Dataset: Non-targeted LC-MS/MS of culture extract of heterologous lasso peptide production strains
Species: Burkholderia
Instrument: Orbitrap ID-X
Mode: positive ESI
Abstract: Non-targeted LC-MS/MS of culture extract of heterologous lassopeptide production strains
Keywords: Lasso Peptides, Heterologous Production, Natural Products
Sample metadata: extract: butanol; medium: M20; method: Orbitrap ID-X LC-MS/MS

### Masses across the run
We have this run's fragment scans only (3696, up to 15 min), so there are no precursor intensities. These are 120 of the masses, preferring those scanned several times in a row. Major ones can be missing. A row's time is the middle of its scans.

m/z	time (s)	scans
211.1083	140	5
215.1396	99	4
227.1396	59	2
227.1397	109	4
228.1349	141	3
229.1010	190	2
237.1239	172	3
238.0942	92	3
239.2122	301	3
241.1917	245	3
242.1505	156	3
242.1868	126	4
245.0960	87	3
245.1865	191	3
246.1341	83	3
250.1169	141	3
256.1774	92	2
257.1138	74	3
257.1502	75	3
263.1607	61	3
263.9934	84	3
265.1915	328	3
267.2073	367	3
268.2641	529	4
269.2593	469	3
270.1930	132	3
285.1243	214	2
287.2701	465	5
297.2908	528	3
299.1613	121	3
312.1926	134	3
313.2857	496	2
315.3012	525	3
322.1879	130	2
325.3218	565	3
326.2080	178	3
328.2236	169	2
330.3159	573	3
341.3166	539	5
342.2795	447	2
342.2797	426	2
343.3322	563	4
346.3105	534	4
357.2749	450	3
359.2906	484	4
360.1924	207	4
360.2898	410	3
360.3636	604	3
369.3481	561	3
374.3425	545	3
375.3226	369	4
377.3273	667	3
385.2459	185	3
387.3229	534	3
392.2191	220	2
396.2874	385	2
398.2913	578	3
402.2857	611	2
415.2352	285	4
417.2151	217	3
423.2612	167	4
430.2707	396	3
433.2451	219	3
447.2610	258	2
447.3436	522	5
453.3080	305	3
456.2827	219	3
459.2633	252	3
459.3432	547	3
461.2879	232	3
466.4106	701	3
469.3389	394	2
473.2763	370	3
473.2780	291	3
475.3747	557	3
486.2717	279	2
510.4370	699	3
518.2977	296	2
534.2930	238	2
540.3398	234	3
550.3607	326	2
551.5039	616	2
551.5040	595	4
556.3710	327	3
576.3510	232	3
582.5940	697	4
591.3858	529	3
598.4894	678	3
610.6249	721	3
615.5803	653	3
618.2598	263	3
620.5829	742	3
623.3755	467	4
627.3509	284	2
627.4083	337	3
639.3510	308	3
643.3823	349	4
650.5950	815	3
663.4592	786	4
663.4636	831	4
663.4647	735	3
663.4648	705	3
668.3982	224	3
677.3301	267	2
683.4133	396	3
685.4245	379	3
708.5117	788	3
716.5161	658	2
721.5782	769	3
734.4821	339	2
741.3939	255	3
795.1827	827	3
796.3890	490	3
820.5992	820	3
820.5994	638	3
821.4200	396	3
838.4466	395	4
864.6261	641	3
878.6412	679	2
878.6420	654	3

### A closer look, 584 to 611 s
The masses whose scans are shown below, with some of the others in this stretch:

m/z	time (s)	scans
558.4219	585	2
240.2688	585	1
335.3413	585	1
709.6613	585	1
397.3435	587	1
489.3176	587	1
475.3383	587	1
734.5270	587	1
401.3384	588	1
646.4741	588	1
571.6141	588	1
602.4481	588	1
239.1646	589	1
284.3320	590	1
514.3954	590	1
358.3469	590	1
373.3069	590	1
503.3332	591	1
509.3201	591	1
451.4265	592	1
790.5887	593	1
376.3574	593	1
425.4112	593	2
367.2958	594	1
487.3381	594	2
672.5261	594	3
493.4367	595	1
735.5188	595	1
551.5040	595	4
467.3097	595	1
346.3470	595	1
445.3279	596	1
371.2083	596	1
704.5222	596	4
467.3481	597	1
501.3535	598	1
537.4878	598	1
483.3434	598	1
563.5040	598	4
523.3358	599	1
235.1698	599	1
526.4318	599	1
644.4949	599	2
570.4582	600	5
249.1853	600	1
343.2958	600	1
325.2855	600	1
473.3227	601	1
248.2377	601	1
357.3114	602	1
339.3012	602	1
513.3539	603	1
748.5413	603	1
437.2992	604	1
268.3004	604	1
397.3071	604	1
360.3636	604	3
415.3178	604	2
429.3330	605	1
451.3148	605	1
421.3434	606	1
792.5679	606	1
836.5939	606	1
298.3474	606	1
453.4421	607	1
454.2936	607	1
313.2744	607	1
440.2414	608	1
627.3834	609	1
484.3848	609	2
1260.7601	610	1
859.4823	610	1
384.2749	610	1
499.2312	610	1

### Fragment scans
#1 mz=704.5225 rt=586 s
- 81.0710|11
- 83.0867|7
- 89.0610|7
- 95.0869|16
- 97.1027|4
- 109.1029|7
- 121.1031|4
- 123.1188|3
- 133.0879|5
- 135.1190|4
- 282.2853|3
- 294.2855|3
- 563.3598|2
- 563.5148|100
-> Composition C38H75NO8P+; not identified further.
Assigned peaks: 563.5148 C33H72O4P+

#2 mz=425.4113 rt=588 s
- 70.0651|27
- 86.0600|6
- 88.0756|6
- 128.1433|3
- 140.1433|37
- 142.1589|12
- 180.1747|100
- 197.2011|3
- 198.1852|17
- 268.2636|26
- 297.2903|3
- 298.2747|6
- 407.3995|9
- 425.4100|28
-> Composition C26H53N2O2+; not identified further.
Assigned peaks: 425.4100 C26H53N2O2+ precursor | 407.3995 C26H51N2O+ | 298.2747 C18H36NO2+ | 268.2636 C17H34NO+ | 198.1852 C12H24NO+ | 180.1747 C12H22N+ | 142.1589 C9H20N+ | 140.1433 C9H18N+ | 88.0756 C4H10NO+ | 86.0600 C4H8NO+ | 70.0651 C4H8N+

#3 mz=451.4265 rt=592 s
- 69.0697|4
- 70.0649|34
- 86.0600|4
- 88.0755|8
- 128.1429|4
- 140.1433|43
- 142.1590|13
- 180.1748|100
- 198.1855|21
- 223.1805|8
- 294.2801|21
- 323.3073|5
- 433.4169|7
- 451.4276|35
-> Tentative composition C28H55N2O2+.
Assigned peaks: 451.4276 C28H55N2O2+ precursor | 433.4169 C28H53N2O+ | 323.3073 C20H39N2O+ | 294.2801 C19H36NO+ | 223.1805 C13H23N2O+ | 198.1855 C12H24NO+ | 180.1748 C12H22N+ | 142.1590 C9H20N+ | 140.1433 C9H18N+ | 128.1429 C8H18N+ | 88.0755 C4H10NO+ | 86.0600 C4H8NO+ | 70.0649 C4H8N+ | 69.0697 C5H9+

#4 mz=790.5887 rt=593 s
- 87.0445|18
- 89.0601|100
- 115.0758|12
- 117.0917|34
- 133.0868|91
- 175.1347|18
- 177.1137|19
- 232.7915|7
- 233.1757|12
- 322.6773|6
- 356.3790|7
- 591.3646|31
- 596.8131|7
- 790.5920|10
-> Likely formula C39H80O14 ([M+NH4]+, ion C39H84NO14+).
Assigned peaks: 790.5920 C39H84NO14+ precursor | 233.1757 C12H25O4+ | 175.1347 C12H17N+• | 133.0868 C6H13O3+ | 117.0917 C6H13O2+ | 115.0758 C6H11O2+ | 89.0601 C4H9O2+ | 87.0445 C4H7O2+

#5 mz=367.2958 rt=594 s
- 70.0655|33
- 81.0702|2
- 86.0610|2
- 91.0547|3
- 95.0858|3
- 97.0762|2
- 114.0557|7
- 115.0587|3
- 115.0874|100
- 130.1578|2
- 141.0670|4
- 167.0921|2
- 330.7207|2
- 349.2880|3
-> Tentative composition C21H39N2O3+.
Ranked candidates for C21H38N2O3 [M+H]+: CCCCCCCCCCCCCC(=O)CC(=O)NC1CCCNC1=O (in silico), p=0.14 | other, p=0.86
Assigned peaks: 115.0874 C5H11N2O+ | 114.0557 C5H8NO2+ | 70.0655 C4H8N+

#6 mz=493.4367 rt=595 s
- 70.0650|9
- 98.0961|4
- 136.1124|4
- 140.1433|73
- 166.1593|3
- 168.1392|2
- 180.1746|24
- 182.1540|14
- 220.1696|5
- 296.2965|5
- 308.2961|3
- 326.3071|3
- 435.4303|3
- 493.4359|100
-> Tentative composition C30H57N2O3+.
Assigned peaks: 493.4359 C30H57N2O3+ precursor | 435.4303 C28H55N2O+ | 308.2961 C20H38NO+ | 220.1696 C14H22NO+ | 182.1540 C11H20NO+ | 180.1746 C12H22N+ | 166.1593 C11H20N+ | 140.1433 C9H18N+ | 136.1124 C9H14N+ | 98.0961 C6H12N+ | 70.0650 C4H8N+

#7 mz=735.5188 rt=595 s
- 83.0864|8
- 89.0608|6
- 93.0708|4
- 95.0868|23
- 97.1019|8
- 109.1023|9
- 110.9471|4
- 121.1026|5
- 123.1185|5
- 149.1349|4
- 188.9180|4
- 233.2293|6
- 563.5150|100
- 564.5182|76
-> Likely formula C39H75O10P ([M+H]+, ion C39H76O10P+). Likely class: Glycerophospholipids.
Assigned peaks: 563.5150 C33H72O4P+ | 97.1019 C7H13+ | 93.0708 C7H9+ | 83.0864 C6H11+

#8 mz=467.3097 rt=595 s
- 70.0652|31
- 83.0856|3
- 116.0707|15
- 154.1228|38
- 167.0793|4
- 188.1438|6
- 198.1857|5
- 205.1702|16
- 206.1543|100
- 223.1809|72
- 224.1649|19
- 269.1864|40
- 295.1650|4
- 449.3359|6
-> Small ions: 154.1228 C9H16NO+, 116.0707 C5H10NO2+, 70.0652 C4H8N+. Possible markers: 70.0652 (proline immonium). No formula scored well. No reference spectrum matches.

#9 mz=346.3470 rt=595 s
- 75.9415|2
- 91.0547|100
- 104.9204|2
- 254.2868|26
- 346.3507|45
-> Likely formula C24H44N ([M]+, ion C24H44N+).
Ranked candidates: benzyl-dimethyl-pentadecylazanium, CCCCCCCCCCCCCCC[N+](C)(C)Cc1ccccc1 as [M]+, p=0.40 | benzyl-bis(2-ethylhexyl)-methylazanium, CCCCC(CC)C[N+](C)(Cc1ccccc1)CC(CC)CCCC as [M]+, p=0.11 | N-benzylheptadecan-1-amine, CCCCCCCCCCCCCCCCCNCc1ccccc1 as [M+H]+, p=0.07 | benzyl-methyl-dioctylazanium, CCCCCCCC[N+](C)(CCCCCCCC)Cc1ccccc1 as [M]+, p=0.06 | N-benzyl-N-ethylpentadecan-1-amine, CCCCCCCCCCCCCCCN(CC)Cc1ccccc1 as [M+H]+, p=0.03 | other, p=0.33
Assigned peaks: 346.3507 C24H44N+ precursor | 91.0547 C7H7+

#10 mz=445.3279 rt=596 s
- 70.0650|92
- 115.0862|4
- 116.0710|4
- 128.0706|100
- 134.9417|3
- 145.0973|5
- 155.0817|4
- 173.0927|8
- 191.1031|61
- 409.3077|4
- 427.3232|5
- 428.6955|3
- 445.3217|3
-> Tentative formulas, best first: C23H45N2O6+ 0.85. If right, neutral C23H44N2O6, [M+H]+. If C23H45N2O6+: assigned ions: 191.1031 C7H15N2O4+, 173.0927 C7H13N2O3+, 155.0817 C7H11N2O2+, 145.0973 C6H13N2O2+, 128.0706 C6H10NO2+, 70.0650 C4H8N+. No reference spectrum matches.

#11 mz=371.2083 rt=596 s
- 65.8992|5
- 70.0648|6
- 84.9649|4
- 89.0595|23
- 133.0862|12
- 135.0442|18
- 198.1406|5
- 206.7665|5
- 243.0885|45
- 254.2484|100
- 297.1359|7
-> Small ions: 133.0862 C6H13O3+, 89.0595 C4H9O2+, 70.0648 C4H8N+. Possible markers: 89.0595 (polyethylene glycol unit). No formula scored well. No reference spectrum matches.

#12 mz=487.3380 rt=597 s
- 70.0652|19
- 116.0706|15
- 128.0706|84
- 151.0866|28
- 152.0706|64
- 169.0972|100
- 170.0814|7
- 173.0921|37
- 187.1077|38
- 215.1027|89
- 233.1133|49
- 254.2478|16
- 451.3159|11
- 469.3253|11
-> Likely formula C25H46N2O7 ([M+H]+, ion C25H47N2O7+). Likely class: Carboxylic acids and derivatives.
Assigned peaks: 469.3253 C25H45N2O6+ | 451.3159 C25H43N2O5+ | 254.2478 C16H32NO+ | 233.1133 C9H17N2O5+ | 215.1027 C9H15N2O4+ | 187.1077 C8H15N2O3+ | 173.0921 C7H13N2O3+ | 170.0814 C8H12NO3+ | 169.0972 C8H13N2O2+ | 152.0706 C8H10NO2+ | 151.0866 C8H11N2O+ | 128.0706 C6H10NO2+ | 116.0706 C5H10NO2+ | 70.0652 C4H8N+

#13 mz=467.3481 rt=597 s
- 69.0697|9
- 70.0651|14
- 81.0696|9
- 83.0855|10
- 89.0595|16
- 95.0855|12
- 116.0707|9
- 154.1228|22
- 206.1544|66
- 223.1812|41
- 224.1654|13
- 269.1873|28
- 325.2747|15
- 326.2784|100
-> Small ions: 154.1228 C9H16NO+, 116.0707 C5H10NO2+, 95.0855 C7H11+, 89.0595 C4H9O2+, 83.0855 C6H11+, 81.0696 C6H9+, 70.0651 C4H8N+, 69.0697 C5H9+. Possible markers: 89.0595 (polyethylene glycol unit). No formula scored well. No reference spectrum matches.

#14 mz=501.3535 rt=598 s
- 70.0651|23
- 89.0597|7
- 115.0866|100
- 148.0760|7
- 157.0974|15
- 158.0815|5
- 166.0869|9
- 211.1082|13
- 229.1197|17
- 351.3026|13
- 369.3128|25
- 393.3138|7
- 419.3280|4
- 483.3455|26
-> Composition C26H49N2O7+; not identified further.
Assigned peaks: 419.3280 C25H43N2O3+ | 369.3128 C21H41N2O3+ | 211.1082 C10H15N2O3+ | 166.0869 C9H12NO2+ | 158.0815 C7H12NO3+ | 157.0974 C7H13N2O2+ | 148.0760 C9H10NO+ | 115.0866 C5H11N2O+ | 70.0651 C4H8N+

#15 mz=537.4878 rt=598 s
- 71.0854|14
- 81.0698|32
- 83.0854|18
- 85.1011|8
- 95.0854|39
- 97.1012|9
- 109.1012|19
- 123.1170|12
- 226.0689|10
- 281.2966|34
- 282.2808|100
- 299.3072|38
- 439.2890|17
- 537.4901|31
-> Small ions: 123.1170 C9H15+, 109.1012 C8H13+, 97.1012 C7H13+, 95.0854 C7H11+, 85.1011 C6H13+, 83.0854 C6H11+, 81.0698 C6H9+, 71.0854 C5H11+. No formula scored well. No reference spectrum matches.

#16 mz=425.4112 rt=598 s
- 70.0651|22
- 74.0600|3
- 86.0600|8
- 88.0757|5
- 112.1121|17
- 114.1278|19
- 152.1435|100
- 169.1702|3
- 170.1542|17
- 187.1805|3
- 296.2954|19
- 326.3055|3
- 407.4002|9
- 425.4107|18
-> Tentative composition C26H53N2O2+.
Assigned peaks: 425.4107 C26H53N2O2+ precursor | 407.4002 C26H51N2O+ | 296.2954 C19H38NO+ | 170.1542 C10H20NO+ | 152.1435 C10H18N+ | 114.1278 C7H16N+ | 112.1121 C7H14N+ | 88.0757 C4H10NO+ | 86.0600 C4H8NO+ | 70.0651 C4H8N+

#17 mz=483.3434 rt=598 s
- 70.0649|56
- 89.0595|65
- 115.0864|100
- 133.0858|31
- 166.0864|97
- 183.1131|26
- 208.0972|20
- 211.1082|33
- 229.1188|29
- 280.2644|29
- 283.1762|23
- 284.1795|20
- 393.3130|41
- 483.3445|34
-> Tentative composition C26H47N2O6+.
Assigned peaks: 483.3445 C26H47N2O6+ precursor | 393.3130 C23H41N2O3+ | 280.2644 C18H34NO+ | 229.1188 C10H17N2O4+ | 211.1082 C10H15N2O3+ | 208.0972 C11H14NO3+ | 183.1131 C9H15N2O2+ | 166.0864 C9H12NO2+ | 115.0864 C5H11N2O+ | 70.0649 C4H8N+

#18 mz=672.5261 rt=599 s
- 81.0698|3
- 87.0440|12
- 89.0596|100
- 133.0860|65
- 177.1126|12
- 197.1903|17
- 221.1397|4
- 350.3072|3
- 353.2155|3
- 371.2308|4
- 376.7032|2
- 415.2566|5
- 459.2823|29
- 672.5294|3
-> Likely formula C34H70O11 ([M+NH4]+, ion C34H74NO11+).
Ranked candidates for C34H70O11 [M+NH4]+: CCCCCCCCCCCCCCOCCOCCOCCOCCOCCOCCOCCOCCOCCOCCO, p=0.28 | CCCCCCCCCCCCC(C)OCCOCCOCCOCCOCCOCCOCCOCCOCCOCCO (in silico), p=0.05 | other, p=0.67
Assigned peaks: 672.5294 C34H74NO11+ precursor | 459.2823 C20H43O11+ | 197.1903 C13H25O+ | 177.1126 C8H17O4+ | 133.0860 C6H13O3+ | 89.0596 C4H9O2+ | 87.0440 C4H7O2+

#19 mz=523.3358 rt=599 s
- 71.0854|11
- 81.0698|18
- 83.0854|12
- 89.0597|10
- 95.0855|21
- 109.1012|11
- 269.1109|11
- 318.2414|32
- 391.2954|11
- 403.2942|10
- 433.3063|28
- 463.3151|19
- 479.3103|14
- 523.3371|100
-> Composition C26H48N2NaO7+; not identified further. Another ion of the same compound would help confirm this.
Assigned peaks: 523.3371 C26H48N2NaO7+ precursor | 463.3151 C24H44N2NaO5+ | 433.3063 C25H41N2O4+ | 391.2954 C23H39N2O3+ | 269.1109 C10H18N2NaO5+ | 109.1012 C8H13+ | 95.0855 C7H11+ | 83.0854 C6H11+ | 81.0698 C6H9+ | 71.0854 C5H11+

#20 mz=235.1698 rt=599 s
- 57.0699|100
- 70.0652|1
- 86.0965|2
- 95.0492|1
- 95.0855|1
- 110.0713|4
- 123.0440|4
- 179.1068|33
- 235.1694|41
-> [M+H]+ of C15H22O2; best candidate, uncertain: 3,5-Ditert-butyl-4-hydroxybenzaldehyde, CC(C)(C)c1cc(C=O)cc(C(C)(C)C)c1O.
Ranked candidates for C15H22O2 [M+H]+: 3,5-Ditert-butyl-4-hydroxybenzaldehyde, CC(C)(C)c1cc(C=O)cc(C(C)(C)C)c1O, p=0.55 | 3,5-Di-tert-butylsalicylaldehyde, CC(C)(C)c1cc(C=O)c(O)c(C(C)(C)C)c1, p=0.06 | other, p=0.39
Assigned peaks: 235.1694 C15H23O2+ precursor | 179.1068 C11H15O2+ | 123.0440 C7H7O2+ | 57.0699 C4H9+

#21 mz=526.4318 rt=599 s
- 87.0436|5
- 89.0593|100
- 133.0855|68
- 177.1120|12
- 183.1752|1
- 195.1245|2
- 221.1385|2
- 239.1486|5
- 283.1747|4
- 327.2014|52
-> Likely formula C27H56O8 ([M+NH4]+, ion C27H60NO8+).
Ranked candidates for C27H56O8 [M+NH4]+: CCCCCCCCCCCCCOCCOCCOCCOCCOCCOCCOCCO, p=0.19 | CCCCCCCCCCCC(C)OCCOCCOCCOCCOCCOCCOCCO (in silico), p=0.10 | other, p=0.71
Assigned peaks: 327.2014 C14H31O8+ | 283.1747 C12H27O7+ | 239.1486 C10H23O6+ | 87.0436 C4H7O2+

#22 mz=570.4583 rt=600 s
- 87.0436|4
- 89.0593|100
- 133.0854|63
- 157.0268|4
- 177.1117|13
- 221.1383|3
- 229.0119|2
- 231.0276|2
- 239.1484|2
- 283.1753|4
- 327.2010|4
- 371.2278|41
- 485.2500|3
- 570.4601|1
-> Likely formula C29H60O9 ([M+NH4]+, ion C29H64NO9+).
Ranked candidates for C29H60O9 [M+NH4]+: CCCCCCCCCCCC(C)OCCOCCOCCOCCOCCOCCOCCOCCO, p=0.26 | CCCCCCCCCCCCCOCCOCCOCCOCCOCCOCCOCCOCCO, p=0.14 | CCCCCCCCCCC(CC)OCCOCCOCCOCCOCCOCCOCCOCCO (in silico), p=0.04 | CCCCCCC(CCCCCC)OCCOCCOCCOCCOCCOCCOCCOCCO (in silico), p=0.03 | other, p=0.53
Assigned peaks: 570.4601 C29H64NO9+ precursor | 371.2278 C16H35O9+ | 327.2010 C14H31O8+ | 177.1117 C8H17O4+ | 133.0854 C6H13O3+ | 89.0593 C4H9O2+ | 87.0436 C4H7O2+

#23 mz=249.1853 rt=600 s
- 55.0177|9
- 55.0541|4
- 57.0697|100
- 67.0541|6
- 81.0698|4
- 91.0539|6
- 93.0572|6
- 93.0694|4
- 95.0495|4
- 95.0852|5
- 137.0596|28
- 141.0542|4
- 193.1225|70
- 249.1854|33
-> Likely formula C16H24O2 ([M+H]+, ion C16H25O2+).
Ranked candidates for C16H24O2 [M+H]+: 3',5'-Bis(tert-butyl)-4'-hydroxyacetophenone, CC(=O)c1cc(C(C)(C)C)c(O)c(C(C)(C)C)c1, p=0.20 | 1-(3,5-ditert-butyl-2-hydroxyphenyl)ethanone, CC(=O)c1cc(C(C)(C)C)cc(C(C)(C)C)c1O, p=0.05 | other, p=0.75
Assigned peaks: 249.1854 C16H25O2+ precursor | 193.1225 C12H17O2+ | 137.0596 C8H9O2+ | 95.0852 C7H11+ | 91.0539 C7H7+ | 67.0541 C5H7+ | 57.0697 C4H9+ | 55.0541 C4H7+ | 55.0177 C3H3O+

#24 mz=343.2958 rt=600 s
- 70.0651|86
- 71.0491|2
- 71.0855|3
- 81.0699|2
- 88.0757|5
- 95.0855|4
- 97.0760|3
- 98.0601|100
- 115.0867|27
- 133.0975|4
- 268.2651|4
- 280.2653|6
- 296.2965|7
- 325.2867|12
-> Composition C19H39N2O3+; not identified further.
Assigned peaks: 133.0975 C5H13N2O2+ | 115.0867 C5H11N2O+ | 98.0601 C5H8NO+ | 95.0855 C7H11+ | 88.0757 C4H10NO+ | 70.0651 C4H8N+

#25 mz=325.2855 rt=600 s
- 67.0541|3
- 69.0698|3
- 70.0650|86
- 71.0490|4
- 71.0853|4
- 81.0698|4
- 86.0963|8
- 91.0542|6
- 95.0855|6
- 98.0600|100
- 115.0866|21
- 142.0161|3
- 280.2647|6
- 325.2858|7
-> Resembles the [M+H]+ spectrum of Ornithine-C14:0 (CCCCCCCCCCCCCC(=O)NC(CCCN)C(=O)O, m/z 343.2955); the precursor differs by -H2O. Ion formula C19H37N2O2+. Suggests water lost: an anhydro form, or an in-source dehydration ion of the same compound. The link is tentative.
Assigned peaks: 325.2858 C19H37N2O2+ precursor | 280.2647 C18H34NO+ | 115.0866 C5H11N2O+ | 98.0600 C5H8NO+ | 95.0855 C7H11+ | 81.0698 C6H9+ | 71.0853 C5H11+ | 71.0490 C4H7O+ | 70.0650 C4H8N+ | 69.0698 C5H9+ | 67.0541 C5H7+

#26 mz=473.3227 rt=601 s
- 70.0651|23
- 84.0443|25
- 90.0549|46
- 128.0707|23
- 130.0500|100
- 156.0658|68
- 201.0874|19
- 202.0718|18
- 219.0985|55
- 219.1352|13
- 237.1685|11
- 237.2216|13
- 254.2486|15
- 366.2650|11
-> Likely formula C24H44N2O7 ([M+H]+, ion C24H45N2O7+). Likely class: Carboxylic acids and derivatives.
Ranked candidates for C24H44N2O7 [M+H]+: CCCCCCCCCCCCCC(O)CC(=O)NC(CCC(=O)NC(C)C(=O)O)C(=O)O (in silico), p=0.11 | other, p=0.89
Assigned peaks: 366.2650 C21H36NO4+ | 254.2486 C16H32NO+ | 237.2216 C16H29O+ | 219.0985 C8H15N2O5+ | 202.0718 C8H12NO5+ | 201.0874 C8H13N2O4+ | 156.0658 C7H10NO3+ | 130.0500 C5H8NO3+ | 128.0707 C6H10NO2+ | 90.0549 C3H8NO2+ | 84.0443 C4H6NO+ | 70.0651 C4H8N+

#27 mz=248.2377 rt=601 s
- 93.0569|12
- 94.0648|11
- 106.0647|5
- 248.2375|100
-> Composition C17H30N+; not identified further. Likely class: Pyridines and derivatives.
Assigned peaks: 248.2375 C17H30N+ precursor | 106.0647 C7H8N+ | 94.0648 C6H8N+ | 93.0569 C6H7N+•

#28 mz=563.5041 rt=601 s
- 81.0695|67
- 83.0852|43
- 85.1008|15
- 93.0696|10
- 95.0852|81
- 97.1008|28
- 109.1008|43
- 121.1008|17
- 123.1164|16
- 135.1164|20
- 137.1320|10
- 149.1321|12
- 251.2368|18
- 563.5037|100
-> Composition C36H67O4+; not identified further.
Assigned peaks: 563.5037 C36H67O4+ precursor | 251.2368 C17H31O+ | 149.1321 C11H17+ | 137.1320 C10H17+ | 135.1164 C10H15+ | 123.1164 C9H15+ | 121.1008 C9H13+ | 109.1008 C8H13+ | 97.1008 C7H13+ | 95.0852 C7H11+ | 93.0696 C7H9+ | 85.1008 C6H13+ | 83.0852 C6H11+ | 81.0695 C6H9+

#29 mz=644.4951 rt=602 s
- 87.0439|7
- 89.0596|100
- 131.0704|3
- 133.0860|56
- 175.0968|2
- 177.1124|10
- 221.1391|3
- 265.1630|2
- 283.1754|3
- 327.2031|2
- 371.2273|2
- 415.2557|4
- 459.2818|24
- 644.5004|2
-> Likely formula C32H66O11 ([M+NH4]+, ion C32H70NO11+).
Ranked candidates for C32H66O11 [M+NH4]+: CCCCCCCCCCCCOCCOCCOCCOCCOCCOCCOCCOCCOCCOCCO, p=0.37 | CC(C)CC(C)CC(CC(C)C)OCCOCCOCCOCCOCCOCCOCCOCCOCCOCCO, p=0.06 | CCCCCCCCCCC(C)OCCOCCOCCOCCOCCOCCOCCOCCOCCOCCO (in silico), p=0.04 | other, p=0.53
Assigned peaks: 644.5004 C32H70NO11+ precursor | 459.2818 C20H43O11+ | 415.2557 C18H39O10+ | 177.1124 C8H17O4+ | 133.0860 C6H13O3+ | 89.0596 C4H9O2+ | 87.0439 C4H7O2+

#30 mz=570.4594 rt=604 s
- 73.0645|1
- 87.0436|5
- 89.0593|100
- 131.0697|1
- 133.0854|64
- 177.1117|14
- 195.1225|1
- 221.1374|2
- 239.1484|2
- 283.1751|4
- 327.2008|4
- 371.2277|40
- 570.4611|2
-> Likely formula C29H60O9 ([M+NH4]+, ion C29H64NO9+).
Ranked candidates for C29H60O9 [M+NH4]+: CCCCCCCCCCCC(C)OCCOCCOCCOCCOCCOCCOCCOCCO, p=0.26 | CCCCCCCCCCCCCOCCOCCOCCOCCOCCOCCOCCOCCO, p=0.14 | CCCCCCCCCCC(CC)OCCOCCOCCOCCOCCOCCOCCOCCO (in silico), p=0.04 | CCCCCCC(CCCCCC)OCCOCCOCCOCCOCCOCCOCCOCCO (in silico), p=0.03 | other, p=0.53
Assigned peaks: 570.4611 C29H64NO9+ precursor | 371.2277 C16H35O9+ | 177.1117 C8H17O4+ | 133.0854 C6H13O3+ | 89.0593 C4H9O2+ | 87.0436 C4H7O2+

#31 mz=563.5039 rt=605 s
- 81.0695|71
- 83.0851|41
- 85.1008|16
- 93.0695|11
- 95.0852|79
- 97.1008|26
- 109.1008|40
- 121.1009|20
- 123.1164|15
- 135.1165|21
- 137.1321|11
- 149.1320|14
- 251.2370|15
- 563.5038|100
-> Composition C36H67O4+; not identified further. Likely class: Glycerolipids.
Assigned peaks: 563.5038 C36H67O4+ precursor | 251.2370 C17H31O+ | 149.1320 C11H17+ | 137.1321 C10H17+ | 135.1165 C10H15+ | 123.1164 C9H15+ | 121.1009 C9H13+ | 109.1008 C8H13+ | 97.1008 C7H13+ | 95.0852 C7H11+ | 93.0695 C7H9+ | 85.1008 C6H13+ | 83.0851 C6H11+ | 81.0695 C6H9+

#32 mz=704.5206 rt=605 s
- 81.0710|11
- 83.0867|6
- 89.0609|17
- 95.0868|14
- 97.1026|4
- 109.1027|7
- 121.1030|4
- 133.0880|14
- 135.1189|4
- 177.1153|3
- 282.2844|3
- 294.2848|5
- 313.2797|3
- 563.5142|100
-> Likely formula C38H74NO8P ([M+H]+, ion C38H75NO8P+).
Ranked candidates for C38H74NO8P [M+H]+: CCCCCCCCCCCCCCCC(=O)OCC(COP(=O)(O)OCCN)OC(=O)CCCCCCCC1CC1CCCCCC, p=0.11 | CCCCCCCCCCCCCCCC(=O)OC(COC(=O)CCCCCCCC1CC1CCCCCC)COP(=O)(O)OCCN, p=0.05 | other, p=0.84
Assigned peaks: 563.5142 C33H72O4P+

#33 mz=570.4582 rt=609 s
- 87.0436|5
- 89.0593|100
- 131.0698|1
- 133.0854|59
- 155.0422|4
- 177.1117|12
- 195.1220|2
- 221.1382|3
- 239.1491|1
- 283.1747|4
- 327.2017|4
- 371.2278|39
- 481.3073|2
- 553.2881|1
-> Likely formula C29H60O9 ([M+NH4]+, ion C29H64NO9+).
Ranked candidates for C29H60O9 [M+NH4]+: CCCCCCCCCCCC(C)OCCOCCOCCOCCOCCOCCOCCOCCO, p=0.26 | CCCCCCCCCCCCCOCCOCCOCCOCCOCCOCCOCCOCCO, p=0.14 | CCCCCCCCCCC(CC)OCCOCCOCCOCCOCCOCCOCCOCCO (in silico), p=0.04 | CCCCCCC(CCCCCC)OCCOCCOCCOCCOCCOCCOCCOCCO (in silico), p=0.03 | other, p=0.53
Assigned peaks: 371.2278 C16H35O9+ | 283.1747 C12H27O7+ | 177.1117 C8H17O4+ | 133.0854 C6H13O3+ | 89.0593 C4H9O2+ | 87.0436 C4H7O2+

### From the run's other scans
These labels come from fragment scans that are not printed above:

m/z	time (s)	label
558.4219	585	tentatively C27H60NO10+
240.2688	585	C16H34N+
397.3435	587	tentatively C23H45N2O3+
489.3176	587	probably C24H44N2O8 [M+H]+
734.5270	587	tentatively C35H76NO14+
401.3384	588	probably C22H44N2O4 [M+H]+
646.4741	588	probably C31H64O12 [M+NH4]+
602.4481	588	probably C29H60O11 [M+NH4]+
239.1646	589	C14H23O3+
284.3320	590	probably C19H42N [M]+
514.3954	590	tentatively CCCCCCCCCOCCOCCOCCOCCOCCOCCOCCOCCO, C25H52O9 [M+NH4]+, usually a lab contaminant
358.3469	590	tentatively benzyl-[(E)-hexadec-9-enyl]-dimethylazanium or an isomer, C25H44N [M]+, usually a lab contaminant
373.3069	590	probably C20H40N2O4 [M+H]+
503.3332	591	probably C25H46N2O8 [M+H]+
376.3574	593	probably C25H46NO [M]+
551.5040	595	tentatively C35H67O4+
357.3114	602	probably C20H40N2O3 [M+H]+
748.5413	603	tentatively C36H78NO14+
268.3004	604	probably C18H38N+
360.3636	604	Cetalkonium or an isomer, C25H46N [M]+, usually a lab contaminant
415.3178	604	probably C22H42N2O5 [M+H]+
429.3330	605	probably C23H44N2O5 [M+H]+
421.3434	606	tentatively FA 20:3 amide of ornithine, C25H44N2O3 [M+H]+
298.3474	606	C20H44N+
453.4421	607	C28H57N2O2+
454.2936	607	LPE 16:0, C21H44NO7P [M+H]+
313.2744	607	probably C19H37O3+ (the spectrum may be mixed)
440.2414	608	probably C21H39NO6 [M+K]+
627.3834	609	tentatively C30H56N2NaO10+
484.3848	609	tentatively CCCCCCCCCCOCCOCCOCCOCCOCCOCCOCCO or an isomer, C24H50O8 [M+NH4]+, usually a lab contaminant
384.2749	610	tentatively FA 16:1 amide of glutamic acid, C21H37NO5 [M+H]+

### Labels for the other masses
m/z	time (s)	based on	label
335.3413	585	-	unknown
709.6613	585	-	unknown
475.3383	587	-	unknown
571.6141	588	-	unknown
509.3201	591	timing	probably [M+Na]+ of the molecule that gives 487.3381 (C25H46N2O7)
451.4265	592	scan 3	tentatively C28H55N2O2+
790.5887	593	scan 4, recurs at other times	probably C39H80O14 [M+NH4]+ (perhaps background, or a peak's tail)
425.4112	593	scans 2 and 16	C26H53N2O2+
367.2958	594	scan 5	tentatively C21H39N2O3+
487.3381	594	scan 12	probably C25H46N2O7 [M+H]+
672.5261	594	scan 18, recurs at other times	probably C34H70O11 [M+NH4]+ (perhaps background, or a peak's tail)
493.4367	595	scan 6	tentatively C30H57N2O3+
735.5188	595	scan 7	probably C39H75O10P [M+H]+
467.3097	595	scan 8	unknown
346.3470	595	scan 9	probably C24H44N [M]+
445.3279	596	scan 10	unknown
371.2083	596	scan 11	unknown
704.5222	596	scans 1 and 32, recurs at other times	probably C38H74NO8P [M+H]+ (perhaps background, or a peak's tail)
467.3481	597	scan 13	unknown
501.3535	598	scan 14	C26H49N2O7+
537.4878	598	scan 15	unknown
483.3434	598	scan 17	tentatively C26H47N2O6+
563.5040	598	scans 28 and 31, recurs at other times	C36H67O4+ (perhaps background, or a peak's tail)
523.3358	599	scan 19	probably C26H48N2NaO7+
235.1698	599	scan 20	tentatively 3,5-Ditert-butyl-4-hydroxybenzaldehyde, C15H22O2 [M+H]+, usually a lab contaminant
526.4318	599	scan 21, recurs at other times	probably C27H56O8 [M+NH4]+ (perhaps background, or a peak's tail)
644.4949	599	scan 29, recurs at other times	probably C32H66O11 [M+NH4]+ (perhaps background, or a peak's tail)
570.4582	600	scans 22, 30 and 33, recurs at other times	probably C29H60O9 [M+NH4]+ (perhaps background, or a peak's tail)
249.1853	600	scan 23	probably C16H24O2 [M+H]+
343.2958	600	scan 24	C19H39N2O3+
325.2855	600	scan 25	C19H37N2O2+
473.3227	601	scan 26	probably C24H44N2O7 [M+H]+
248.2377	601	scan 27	C17H30N+
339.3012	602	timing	probably [M+H-H2O]+ of the molecule that gives 357.3114 (C20H40N2O3)
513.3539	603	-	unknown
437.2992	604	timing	probably [M+Na]+ of the molecule that gives 415.3178 (C22H42N2O5)
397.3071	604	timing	probably [M+H-H2O]+ of the molecule that gives 415.3178 (C22H42N2O5)
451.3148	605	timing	probably [M+Na]+ of the molecule that gives 429.3330 (C23H44N2O5)
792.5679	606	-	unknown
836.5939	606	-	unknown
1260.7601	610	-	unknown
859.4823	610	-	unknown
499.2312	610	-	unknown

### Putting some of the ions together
- At 594 s, 2 masses probably come from one molecule, C25H46N2O7: 487.3381 [M+H]+ and 509.3201 [M+Na]+.
- At 602 s, 2 masses probably come from one molecule, C20H40N2O3: 357.3114 [M+H]+ and 339.3012 [M+H-H2O]+.
- At 604 s, 3 masses probably come from one molecule, C22H42N2O5: 415.3178 [M+H]+, 437.2992 [M+Na]+ and 397.3071 [M+H-H2O]+.
- At 605 s, 2 masses probably come from one molecule, C23H44N2O5: 429.3330 [M+H]+ and 451.3148 [M+Na]+.